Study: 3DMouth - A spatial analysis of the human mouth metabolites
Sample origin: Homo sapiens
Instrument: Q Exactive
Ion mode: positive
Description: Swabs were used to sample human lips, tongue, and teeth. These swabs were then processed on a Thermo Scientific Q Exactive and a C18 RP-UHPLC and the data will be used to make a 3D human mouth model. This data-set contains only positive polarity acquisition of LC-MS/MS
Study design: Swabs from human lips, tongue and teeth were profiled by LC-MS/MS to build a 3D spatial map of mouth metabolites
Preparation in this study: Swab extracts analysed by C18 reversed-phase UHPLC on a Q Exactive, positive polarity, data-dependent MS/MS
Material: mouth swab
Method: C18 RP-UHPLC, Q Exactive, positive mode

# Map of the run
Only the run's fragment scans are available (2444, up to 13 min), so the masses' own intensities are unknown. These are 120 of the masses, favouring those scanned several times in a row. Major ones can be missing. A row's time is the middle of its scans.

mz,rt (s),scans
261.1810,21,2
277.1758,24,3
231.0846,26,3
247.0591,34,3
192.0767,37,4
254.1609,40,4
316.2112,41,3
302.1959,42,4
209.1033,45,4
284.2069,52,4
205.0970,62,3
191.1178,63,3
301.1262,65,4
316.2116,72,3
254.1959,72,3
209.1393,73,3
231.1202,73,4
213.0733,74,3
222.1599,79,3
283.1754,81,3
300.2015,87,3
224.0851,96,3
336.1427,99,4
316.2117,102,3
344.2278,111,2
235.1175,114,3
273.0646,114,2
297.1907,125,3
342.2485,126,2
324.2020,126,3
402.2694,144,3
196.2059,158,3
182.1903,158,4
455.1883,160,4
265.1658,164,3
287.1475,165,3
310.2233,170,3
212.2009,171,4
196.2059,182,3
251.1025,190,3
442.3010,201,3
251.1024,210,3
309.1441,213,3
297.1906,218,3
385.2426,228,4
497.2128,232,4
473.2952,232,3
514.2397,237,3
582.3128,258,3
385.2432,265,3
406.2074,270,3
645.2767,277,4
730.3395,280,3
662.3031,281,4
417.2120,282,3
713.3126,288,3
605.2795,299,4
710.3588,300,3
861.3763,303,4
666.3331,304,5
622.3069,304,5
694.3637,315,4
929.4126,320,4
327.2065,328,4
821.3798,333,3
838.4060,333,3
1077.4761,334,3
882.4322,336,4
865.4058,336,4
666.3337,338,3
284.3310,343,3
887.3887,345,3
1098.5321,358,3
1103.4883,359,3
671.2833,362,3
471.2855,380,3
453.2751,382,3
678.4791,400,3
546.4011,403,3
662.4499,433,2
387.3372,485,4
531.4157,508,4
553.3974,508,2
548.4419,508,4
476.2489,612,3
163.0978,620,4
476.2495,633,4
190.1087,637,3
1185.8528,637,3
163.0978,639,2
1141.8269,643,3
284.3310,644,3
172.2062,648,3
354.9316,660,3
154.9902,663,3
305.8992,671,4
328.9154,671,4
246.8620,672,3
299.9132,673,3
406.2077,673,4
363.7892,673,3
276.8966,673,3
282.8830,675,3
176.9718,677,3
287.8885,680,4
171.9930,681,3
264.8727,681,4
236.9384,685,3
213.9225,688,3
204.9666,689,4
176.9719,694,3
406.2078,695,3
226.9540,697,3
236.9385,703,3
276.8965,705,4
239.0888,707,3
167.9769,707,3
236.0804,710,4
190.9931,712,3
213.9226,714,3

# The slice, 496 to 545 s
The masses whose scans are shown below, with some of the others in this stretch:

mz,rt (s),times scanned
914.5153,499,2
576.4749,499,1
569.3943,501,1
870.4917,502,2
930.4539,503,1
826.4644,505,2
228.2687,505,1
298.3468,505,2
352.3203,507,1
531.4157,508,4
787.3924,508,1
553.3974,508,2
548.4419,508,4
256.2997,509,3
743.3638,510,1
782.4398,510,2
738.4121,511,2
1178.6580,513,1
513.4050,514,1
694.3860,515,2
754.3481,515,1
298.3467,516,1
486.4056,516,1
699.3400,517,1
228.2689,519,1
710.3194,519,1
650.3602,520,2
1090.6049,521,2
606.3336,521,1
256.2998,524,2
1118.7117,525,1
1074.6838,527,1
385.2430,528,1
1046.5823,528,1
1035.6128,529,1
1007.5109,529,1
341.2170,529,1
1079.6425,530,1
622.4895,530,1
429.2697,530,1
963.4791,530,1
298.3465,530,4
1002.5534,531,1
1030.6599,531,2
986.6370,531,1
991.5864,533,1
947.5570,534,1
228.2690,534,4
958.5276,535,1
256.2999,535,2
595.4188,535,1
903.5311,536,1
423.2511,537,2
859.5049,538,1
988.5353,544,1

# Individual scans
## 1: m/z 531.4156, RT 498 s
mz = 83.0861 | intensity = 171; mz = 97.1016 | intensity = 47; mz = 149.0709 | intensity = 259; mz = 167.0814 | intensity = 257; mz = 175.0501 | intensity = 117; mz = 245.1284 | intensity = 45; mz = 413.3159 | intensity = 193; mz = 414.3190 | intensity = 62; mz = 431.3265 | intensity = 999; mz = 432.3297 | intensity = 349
Likely formula C32H54N2O4 ([M+H]+, ion C32H55N2O4+). Estimated probability 0.90.
Peak assignments: 431.3265 = C26H43N2O3+ | 413.3159 = C26H41N2O2+ | 245.1284 = C14H17N2O2+ | 175.0501 = C9H7N2O2+ | 167.0814 = C8H11N2O2+ | 149.0709 = C8H9N2O+ | 97.1016 = C7H13+ | 83.0861 = C6H11+

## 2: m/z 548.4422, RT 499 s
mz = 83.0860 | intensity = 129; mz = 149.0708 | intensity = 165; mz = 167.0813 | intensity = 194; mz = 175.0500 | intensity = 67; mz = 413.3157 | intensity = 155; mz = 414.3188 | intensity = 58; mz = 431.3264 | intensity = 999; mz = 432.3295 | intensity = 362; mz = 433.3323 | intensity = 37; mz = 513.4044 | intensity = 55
Appears at about the same time as scan 1, and together they fit one molecule, C32H54N2O4, as [M+H]+ there and [M+NH4]+ here. That would make the ion C32H58N3O4+.
Peak assignments: 513.4044 = C32H53N2O3+ loss of H2O + NH3 | 431.3264 = C26H43N2O3+ | 175.0500 = C9H7N2O2+ | 167.0813 = C8H11N2O2+ | 149.0708 = C8H9N2O+ | 83.0860 = C6H11+

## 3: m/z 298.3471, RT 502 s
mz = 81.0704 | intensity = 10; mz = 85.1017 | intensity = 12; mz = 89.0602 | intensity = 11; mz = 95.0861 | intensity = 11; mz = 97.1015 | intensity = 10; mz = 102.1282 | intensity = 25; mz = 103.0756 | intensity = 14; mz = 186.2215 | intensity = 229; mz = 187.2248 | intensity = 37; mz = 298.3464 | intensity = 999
Ion formula C20H44N+; adduct and structure open. Estimated probability 0.97.
Peak assignments: 298.3464 = precursor | 186.2215 = C12H28N+ | 102.1282 = C6H16N+ | 97.1015 = C7H13+ | 85.1017 = C6H13+

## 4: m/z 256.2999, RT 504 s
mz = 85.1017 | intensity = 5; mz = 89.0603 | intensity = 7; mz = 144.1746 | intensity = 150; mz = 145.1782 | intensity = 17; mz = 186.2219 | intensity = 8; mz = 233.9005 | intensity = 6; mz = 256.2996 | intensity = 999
Ion formula C17H38N+; adduct and structure open. Estimated probability 1.00.
Peak assignments: 256.2996 = precursor | 186.2219 = C12H28N+ loss of C5H10 | 144.1746 = C9H22N+

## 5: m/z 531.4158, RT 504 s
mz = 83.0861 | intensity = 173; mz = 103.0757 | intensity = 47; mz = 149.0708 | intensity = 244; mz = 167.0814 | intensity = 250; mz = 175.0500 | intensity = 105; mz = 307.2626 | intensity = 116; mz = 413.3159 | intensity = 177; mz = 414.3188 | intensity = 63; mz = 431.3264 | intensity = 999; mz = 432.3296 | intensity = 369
Likely formula C32H54N2O4 ([M+H]+, ion C32H55N2O4+). Estimated probability 0.90.
Peak assignments: 431.3264 = C26H43N2O3+ | 413.3159 = C26H41N2O2+ | 175.0500 = C9H7N2O2+ | 167.0814 = C8H11N2O2+ | 149.0708 = C8H9N2O+ | 103.0757 = C5H11O2+ | 83.0861 = C6H11+

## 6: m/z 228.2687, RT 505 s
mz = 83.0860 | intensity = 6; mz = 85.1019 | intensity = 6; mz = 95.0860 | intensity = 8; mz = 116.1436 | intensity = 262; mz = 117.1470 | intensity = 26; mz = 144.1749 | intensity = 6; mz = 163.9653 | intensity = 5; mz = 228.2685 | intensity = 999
Ion formula C15H34N+; adduct and structure open. Estimated probability 0.98. Class: Organonitrogen compounds.
Peak assignments: 228.2685 = precursor | 116.1436 = C7H18N+

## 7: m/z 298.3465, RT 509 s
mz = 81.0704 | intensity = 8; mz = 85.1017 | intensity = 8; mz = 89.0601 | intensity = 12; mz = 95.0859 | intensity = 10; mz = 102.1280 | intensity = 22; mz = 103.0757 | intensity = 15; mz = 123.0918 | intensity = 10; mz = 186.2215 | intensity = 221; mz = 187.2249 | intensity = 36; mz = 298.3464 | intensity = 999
Ion formula C20H44N+; adduct and structure open. Estimated probability 0.97.
Peak assignments: 298.3464 = precursor | 186.2215 = C12H28N+ | 102.1280 = C6H16N+

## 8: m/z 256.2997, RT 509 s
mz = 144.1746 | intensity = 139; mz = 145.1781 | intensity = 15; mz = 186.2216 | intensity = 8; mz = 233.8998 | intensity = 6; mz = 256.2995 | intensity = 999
Ion formula C17H38N+; adduct and structure open. Estimated probability 1.00.
Peak assignments: 256.2995 = precursor | 186.2216 = C12H28N+ loss of C5H10 | 144.1746 = C9H22N+

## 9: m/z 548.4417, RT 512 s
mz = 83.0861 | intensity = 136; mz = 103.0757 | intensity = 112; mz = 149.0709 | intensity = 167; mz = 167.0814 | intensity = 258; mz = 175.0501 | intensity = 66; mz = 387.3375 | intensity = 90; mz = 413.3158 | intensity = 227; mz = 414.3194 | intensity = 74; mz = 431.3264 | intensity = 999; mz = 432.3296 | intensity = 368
This mass peaks at the same time as that of scan 1, and together they fit one molecule, C32H54N2O4, as [M+H]+ there and [M+NH4]+ here. The ion is then C32H58N3O4+.
Peak assignments: 431.3264 = C26H43N2O3+ | 387.3375 = C25H43N2O+ | 175.0501 = C9H7N2O2+ | 167.0814 = C8H11N2O2+ | 149.0709 = C8H9N2O+ | 103.0757 = C5H11O2+ | 83.0861 = C6H11+

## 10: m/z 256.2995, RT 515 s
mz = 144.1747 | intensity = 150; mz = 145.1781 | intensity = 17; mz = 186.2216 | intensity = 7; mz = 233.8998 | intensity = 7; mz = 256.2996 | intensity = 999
Ion formula C17H38N+; adduct and structure open. Estimated probability 1.00.
Peak assignments: 256.2996 = precursor | 186.2216 = C12H28N+ loss of C5H10 | 144.1747 = C9H22N+

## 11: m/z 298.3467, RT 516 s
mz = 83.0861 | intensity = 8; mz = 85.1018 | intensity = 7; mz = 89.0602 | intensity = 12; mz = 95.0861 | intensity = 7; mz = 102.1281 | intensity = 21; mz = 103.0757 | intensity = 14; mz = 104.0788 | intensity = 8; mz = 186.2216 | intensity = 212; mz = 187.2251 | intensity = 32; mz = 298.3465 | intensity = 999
Ion formula C20H44N+; adduct and structure open. Estimated probability 0.97. Class: Organonitrogen compounds.
Peak assignments: 298.3465 = precursor | 186.2216 = C12H28N+ | 102.1281 = C6H16N+

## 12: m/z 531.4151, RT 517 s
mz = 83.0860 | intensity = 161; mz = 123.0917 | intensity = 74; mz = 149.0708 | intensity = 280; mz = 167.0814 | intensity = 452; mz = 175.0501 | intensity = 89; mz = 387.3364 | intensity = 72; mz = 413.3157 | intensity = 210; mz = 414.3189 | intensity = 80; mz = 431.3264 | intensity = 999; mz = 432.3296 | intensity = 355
Likely formula C32H54N2O4 ([M+H]+, ion C32H55N2O4+). Estimated probability 0.89.
Peak assignments: 431.3264 = C26H43N2O3+ | 413.3157 = C26H41N2O2+ | 387.3364 = C25H43N2O+ | 175.0501 = C9H7N2O2+ | 167.0814 = C8H11N2O2+ | 149.0708 = C8H9N2O+ | 123.0917 = C7H11N2+ | 83.0860 = C6H11+

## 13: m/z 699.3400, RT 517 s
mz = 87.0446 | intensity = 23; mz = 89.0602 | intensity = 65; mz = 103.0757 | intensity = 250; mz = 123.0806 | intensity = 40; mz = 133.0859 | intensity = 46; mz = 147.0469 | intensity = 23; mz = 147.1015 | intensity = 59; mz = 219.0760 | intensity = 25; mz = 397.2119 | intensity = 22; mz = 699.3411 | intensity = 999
By mass alone: 89.0602 C4H9O2+, 87.0446 C4H7O2+. Formula: undetermined. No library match.

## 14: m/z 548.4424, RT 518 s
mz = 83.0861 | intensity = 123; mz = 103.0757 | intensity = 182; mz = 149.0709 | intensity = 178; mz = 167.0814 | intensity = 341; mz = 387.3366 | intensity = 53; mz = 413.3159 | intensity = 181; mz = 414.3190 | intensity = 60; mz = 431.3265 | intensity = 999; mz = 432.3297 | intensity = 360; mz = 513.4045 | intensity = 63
This mass peaks at the same time as that of scan 1, and the two masses fit one molecule, C32H54N2O4, as [M+H]+ there and [M+NH4]+ here. The ion is then C32H58N3O4+.
Peak assignments: 513.4045 = C32H53N2O3+ loss of H2O + NH3 | 431.3265 = C26H43N2O3+ | 387.3366 = C25H43N2O+ | 167.0814 = C8H11N2O2+ | 149.0709 = C8H9N2O+ | 103.0757 = C5H11O2+ | 83.0861 = C6H11+

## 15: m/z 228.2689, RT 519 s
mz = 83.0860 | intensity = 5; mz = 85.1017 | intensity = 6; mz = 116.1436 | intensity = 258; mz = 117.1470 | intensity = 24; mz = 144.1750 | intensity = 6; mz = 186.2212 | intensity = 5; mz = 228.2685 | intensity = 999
Ion formula C15H34N+; adduct and structure open. Estimated probability 0.98. Class: Organonitrogen compounds.
Peak assignments: 228.2685 = precursor | 116.1436 = C7H18N+

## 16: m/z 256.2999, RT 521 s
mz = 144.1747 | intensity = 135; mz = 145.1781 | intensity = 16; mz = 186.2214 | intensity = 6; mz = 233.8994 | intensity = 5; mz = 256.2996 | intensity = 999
Ion formula C17H38N+; adduct and structure open. Estimated probability 1.00. Class: Organonitrogen compounds.
Peak assignments: 256.2996 = precursor | 186.2214 = C12H28N+ loss of C5H10 | 144.1747 = C9H22N+

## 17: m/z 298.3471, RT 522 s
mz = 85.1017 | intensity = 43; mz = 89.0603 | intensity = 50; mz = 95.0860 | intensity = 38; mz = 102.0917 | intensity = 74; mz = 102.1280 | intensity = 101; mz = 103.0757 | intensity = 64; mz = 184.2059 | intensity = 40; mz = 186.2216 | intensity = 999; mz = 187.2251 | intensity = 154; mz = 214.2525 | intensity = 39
By mass alone: 102.1280 C6H16N+, 89.0603 C4H9O2+. Candidate ion formulas, none certain: C20H44N+, score 0.46. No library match.

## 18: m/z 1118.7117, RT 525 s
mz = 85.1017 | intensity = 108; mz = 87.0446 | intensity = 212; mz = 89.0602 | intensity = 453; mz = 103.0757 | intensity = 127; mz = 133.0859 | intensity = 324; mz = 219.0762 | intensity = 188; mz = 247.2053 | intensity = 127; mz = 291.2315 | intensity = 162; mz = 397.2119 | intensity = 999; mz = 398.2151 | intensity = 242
By mass alone: 89.0602 C4H9O2+, 87.0446 C4H7O2+, 85.1017 C6H13+. Formula: undetermined. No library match.

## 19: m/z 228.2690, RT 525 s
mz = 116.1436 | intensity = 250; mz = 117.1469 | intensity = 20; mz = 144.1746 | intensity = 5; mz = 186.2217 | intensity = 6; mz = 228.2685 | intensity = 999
Ion formula C15H34N+; adduct and structure open. Estimated probability 1.00.
Peak assignments: 228.2685 = precursor | 116.1436 = C7H18N+

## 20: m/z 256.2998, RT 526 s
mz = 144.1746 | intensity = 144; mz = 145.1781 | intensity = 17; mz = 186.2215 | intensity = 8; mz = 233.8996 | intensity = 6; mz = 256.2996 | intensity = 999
Ion formula C17H38N+; adduct and structure open. Estimated probability 1.00.
Peak assignments: 256.2996 = precursor | 186.2215 = C12H28N+ loss of C5H10 | 144.1746 = C9H22N+

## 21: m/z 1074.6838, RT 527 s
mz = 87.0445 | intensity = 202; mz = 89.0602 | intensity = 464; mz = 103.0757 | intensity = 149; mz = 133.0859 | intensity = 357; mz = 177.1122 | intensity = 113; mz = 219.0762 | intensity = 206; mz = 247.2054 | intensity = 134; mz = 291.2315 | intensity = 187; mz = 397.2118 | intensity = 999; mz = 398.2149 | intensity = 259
By mass alone: 89.0602 C4H9O2+, 87.0445 C4H7O2+. Formula: undetermined. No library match.

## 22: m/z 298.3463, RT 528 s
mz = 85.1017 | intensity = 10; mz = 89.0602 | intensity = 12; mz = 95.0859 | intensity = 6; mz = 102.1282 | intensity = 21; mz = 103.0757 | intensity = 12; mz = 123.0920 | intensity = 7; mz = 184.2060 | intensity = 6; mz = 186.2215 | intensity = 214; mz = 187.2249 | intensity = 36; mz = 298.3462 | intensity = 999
Ion formula C20H44N+; adduct and structure open. Estimated probability 0.97.
Peak assignments: 298.3462 = precursor | 186.2215 = C12H28N+ | 102.1282 = C6H16N+ | 85.1017 = C6H13+

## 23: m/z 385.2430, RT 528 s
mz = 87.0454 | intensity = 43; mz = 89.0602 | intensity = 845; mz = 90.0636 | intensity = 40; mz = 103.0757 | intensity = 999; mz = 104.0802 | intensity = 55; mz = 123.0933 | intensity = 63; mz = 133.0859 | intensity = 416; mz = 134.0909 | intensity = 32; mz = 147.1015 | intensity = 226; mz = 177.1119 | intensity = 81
Tentatively COCCOCCOCCOCCOCCOCCOCCOCCO or a related isomer (C17H36O9, [M+H]+). Estimated probability 0.51.
Structure candidates for C17H36O9 [M+H]+, most likely first: COCCOCCOCCOCCOCCOCCOCCOCCO 0.39 | something else 0.61
Peak assignments: 177.1119 = C8H17O4+ | 147.1015 = C7H15O3+ | 103.0757 = C5H11O2+ | 89.0602 = C4H9O2+ | 87.0454 = C4H7O2+

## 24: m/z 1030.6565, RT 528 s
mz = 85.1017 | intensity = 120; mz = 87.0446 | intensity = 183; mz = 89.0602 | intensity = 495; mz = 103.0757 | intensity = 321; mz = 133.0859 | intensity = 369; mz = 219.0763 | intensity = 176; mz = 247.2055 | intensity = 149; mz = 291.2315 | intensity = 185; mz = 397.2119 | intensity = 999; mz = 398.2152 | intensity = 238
By mass alone: 89.0602 C4H9O2+, 87.0446 C4H7O2+, 85.1017 C6H13+. Formula: undetermined. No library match.

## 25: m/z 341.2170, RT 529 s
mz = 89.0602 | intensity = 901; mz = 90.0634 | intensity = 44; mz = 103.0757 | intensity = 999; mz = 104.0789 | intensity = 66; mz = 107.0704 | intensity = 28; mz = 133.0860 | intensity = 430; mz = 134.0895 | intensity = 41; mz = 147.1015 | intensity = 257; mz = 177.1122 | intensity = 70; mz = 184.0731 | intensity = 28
Tentatively COCCOCCOCCOCCOCCOCCOCCO or a related isomer (C15H32O8, [M+H]+). Estimated probability 0.52.
Structure candidates for C15H32O8 [M+H]+, most likely first: COCCOCCOCCOCCOCCOCCOCCO 0.41 | something else 0.59
Peak assignments: 177.1122 = C8H17O4+ | 147.1015 = C7H15O3+ | 103.0757 = C5H11O2+ | 89.0602 = C4H9O2+

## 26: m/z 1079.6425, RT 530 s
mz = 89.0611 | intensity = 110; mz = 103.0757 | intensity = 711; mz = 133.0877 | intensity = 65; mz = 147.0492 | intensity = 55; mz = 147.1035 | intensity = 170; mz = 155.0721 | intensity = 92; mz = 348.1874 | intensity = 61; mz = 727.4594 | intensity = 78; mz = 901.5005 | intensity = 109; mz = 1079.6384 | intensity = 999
By mass alone: 89.0611 C4H9O2+. Formula: undetermined. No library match.

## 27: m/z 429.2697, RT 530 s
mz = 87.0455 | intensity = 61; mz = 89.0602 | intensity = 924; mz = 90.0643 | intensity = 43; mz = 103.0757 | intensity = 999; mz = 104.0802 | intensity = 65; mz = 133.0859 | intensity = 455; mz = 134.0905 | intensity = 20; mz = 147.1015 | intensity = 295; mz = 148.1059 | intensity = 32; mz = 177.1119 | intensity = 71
[M+H]+ of C19H40O10, probably nonaethylene glycol monomethyl ether, COCCOCCOCCOCCOCCOCCOCCOCCOCCO. Estimated probability 0.76.
Structure candidates for C19H40O10 [M+H]+, most likely first: nonaethylene glycol monomethyl ether, COCCOCCOCCOCCOCCOCCOCCOCCOCCO 0.76 | something else 0.24
Peak assignments: 177.1119 = C8H17O4+ | 147.1015 = C7H15O3+ | 103.0757 = C5H11O2+ | 89.0602 = C4H9O2+ | 87.0455 = C4H7O2+

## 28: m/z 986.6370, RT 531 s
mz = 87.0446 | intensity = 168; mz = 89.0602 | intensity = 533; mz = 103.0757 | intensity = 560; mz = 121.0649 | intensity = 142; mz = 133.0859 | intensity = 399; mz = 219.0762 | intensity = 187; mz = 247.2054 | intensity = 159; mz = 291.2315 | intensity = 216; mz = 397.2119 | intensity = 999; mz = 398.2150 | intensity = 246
By mass alone: 89.0602 C4H9O2+, 87.0446 C4H7O2+. Formula: undetermined. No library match.

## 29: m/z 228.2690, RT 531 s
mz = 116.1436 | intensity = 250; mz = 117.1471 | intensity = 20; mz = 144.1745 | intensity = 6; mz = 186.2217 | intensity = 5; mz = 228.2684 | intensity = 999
Ion formula C15H34N+; adduct and structure open. Estimated probability 1.00.
Peak assignments: 228.2684 = precursor | 116.1436 = C7H18N+

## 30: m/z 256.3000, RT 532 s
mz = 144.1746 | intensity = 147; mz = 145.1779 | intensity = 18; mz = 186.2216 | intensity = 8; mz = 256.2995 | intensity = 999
Ion formula C17H38N+; adduct and structure open. Estimated probability 1.00.
Peak assignments: 256.2995 = precursor | 186.2216 = C12H28N+ loss of C5H10 | 144.1746 = C9H22N+

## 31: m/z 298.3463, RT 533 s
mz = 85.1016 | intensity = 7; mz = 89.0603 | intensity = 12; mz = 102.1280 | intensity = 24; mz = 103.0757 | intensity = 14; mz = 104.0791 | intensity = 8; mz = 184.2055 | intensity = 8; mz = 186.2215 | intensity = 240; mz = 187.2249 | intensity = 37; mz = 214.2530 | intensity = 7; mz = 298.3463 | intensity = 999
Ion formula C20H44N+; adduct and structure open. Estimated probability 0.97.
Peak assignments: 298.3463 = precursor | 186.2215 = C12H28N+ | 102.1280 = C6H16N+

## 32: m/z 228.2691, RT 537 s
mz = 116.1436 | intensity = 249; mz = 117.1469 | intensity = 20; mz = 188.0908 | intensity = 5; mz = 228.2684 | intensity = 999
Ion formula C15H34N+; adduct and structure open. Estimated probability 1.00.
Peak assignments: 228.2684 = precursor | 116.1436 = C7H18N+

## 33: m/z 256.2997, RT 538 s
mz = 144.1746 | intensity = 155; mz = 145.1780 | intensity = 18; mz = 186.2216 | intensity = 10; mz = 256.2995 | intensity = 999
Ion formula C17H38N+; adduct and structure open. Estimated probability 1.00.
Peak assignments: 256.2995 = precursor | 186.2216 = C12H28N+ loss of C5H10 | 144.1746 = C9H22N+

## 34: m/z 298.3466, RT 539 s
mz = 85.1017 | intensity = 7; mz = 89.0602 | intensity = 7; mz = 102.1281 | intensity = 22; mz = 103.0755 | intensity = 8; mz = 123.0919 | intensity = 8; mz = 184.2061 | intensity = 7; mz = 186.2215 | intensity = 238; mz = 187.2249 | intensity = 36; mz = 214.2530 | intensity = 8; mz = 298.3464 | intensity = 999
Ion formula C20H44N+; adduct and structure open. Estimated probability 0.97.
Peak assignments: 298.3464 = precursor | 186.2215 = C12H28N+ | 102.1281 = C6H16N+

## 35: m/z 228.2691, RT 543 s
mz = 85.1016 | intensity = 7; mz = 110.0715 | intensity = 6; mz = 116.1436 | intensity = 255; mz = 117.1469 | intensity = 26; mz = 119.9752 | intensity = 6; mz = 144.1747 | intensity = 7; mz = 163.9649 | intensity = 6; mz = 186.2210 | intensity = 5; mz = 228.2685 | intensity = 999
Ion formula C15H34N+; adduct and structure open. Estimated probability 1.00.
Peak assignments: 228.2685 = precursor | 116.1436 = C7H18N+

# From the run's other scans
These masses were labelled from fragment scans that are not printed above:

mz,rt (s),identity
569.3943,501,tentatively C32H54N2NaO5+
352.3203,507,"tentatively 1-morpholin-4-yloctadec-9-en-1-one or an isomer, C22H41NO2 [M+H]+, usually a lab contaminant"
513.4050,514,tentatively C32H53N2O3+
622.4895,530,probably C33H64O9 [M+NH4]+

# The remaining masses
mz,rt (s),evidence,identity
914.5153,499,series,"likely an ethoxylated polymer, one of a series with steps of C2H4O"
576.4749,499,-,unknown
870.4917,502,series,"likely an ethoxylated polymer, one of a series with steps of C2H4O"
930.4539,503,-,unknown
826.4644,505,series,"likely an ethoxylated polymer, one of a series with steps of C2H4O"
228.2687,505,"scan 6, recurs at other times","C15H34N+ (perhaps background, or a peak's tail)"
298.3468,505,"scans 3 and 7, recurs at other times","C20H44N+ (perhaps background, or a peak's tail)"
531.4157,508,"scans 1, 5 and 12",probably C32H54N2O4 [M+H]+
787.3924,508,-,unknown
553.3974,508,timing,probably [M+Na]+ of the molecule that gives 531.4157 (C32H54N2O4)
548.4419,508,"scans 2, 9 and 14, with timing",probably [M+NH4]+ of the molecule that gives 531.4157 (C32H54N2O4)
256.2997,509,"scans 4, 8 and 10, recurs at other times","C17H38N+ (perhaps background, or a peak's tail)"
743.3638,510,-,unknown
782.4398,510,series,"likely an ethoxylated polymer, one of a series with steps of C2H4O"
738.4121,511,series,"likely an ethoxylated polymer, one of a series with steps of C2H4O"
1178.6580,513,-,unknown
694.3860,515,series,"likely an ethoxylated polymer, one of a series with steps of C2H4O"
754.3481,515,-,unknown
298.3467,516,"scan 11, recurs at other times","C20H44N+ (perhaps background, or a peak's tail)"
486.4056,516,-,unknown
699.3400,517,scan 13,unknown
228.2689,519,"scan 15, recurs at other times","C15H34N+ (perhaps background, or a peak's tail)"
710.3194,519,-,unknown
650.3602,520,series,"likely an ethoxylated polymer, one of a series with steps of C2H4O"
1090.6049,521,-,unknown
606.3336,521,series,"likely an ethoxylated polymer, one of a series with steps of C2H4O"
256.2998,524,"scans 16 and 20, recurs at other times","C17H38N+ (perhaps background, or a peak's tail)"
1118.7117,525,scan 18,unknown
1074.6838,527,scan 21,unknown
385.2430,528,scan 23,"tentatively COCCOCCOCCOCCOCCOCCOCCOCCO or an isomer, C17H36O9 [M+H]+, usually a lab contaminant"
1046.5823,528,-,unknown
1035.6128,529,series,"likely an ethoxylated polymer, one of a series with steps of C2H4O"
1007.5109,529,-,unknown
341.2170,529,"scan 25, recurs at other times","tentatively COCCOCCOCCOCCOCCOCCOCCO or an isomer, C15H32O8 [M+H]+, usually a lab contaminant (perhaps background, or a peak's tail)"
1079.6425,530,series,"likely an ethoxylated polymer, one of a series with steps of C2H4O"
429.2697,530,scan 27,"likely nonaethylene glycol monomethyl ether, C19H40O10 [M+H]+, usually a lab contaminant"
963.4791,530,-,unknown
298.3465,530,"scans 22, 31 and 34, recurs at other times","C20H44N+ (perhaps background, or a peak's tail)"
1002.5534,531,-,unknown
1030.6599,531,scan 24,unknown
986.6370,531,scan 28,unknown
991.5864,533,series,"likely an ethoxylated polymer, one of a series with steps of C2H4O"
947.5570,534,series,"likely an ethoxylated polymer, one of a series with steps of C2H4O"
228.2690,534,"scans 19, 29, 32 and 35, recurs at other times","C15H34N+ (perhaps background, or a peak's tail)"
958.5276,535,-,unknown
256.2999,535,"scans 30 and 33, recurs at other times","C17H38N+ (perhaps background, or a peak's tail)"
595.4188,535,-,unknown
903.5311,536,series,"likely an ethoxylated polymer, one of a series with steps of C2H4O"
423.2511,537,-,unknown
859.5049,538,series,"likely an ethoxylated polymer, one of a series with steps of C2H4O"
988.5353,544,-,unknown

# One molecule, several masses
- At 508 s, 3 masses probably come from one molecule, C32H54N2O4: 531.4157 [M+H]+, 553.3974 [M+Na]+ and 548.4419 [M+NH4]+.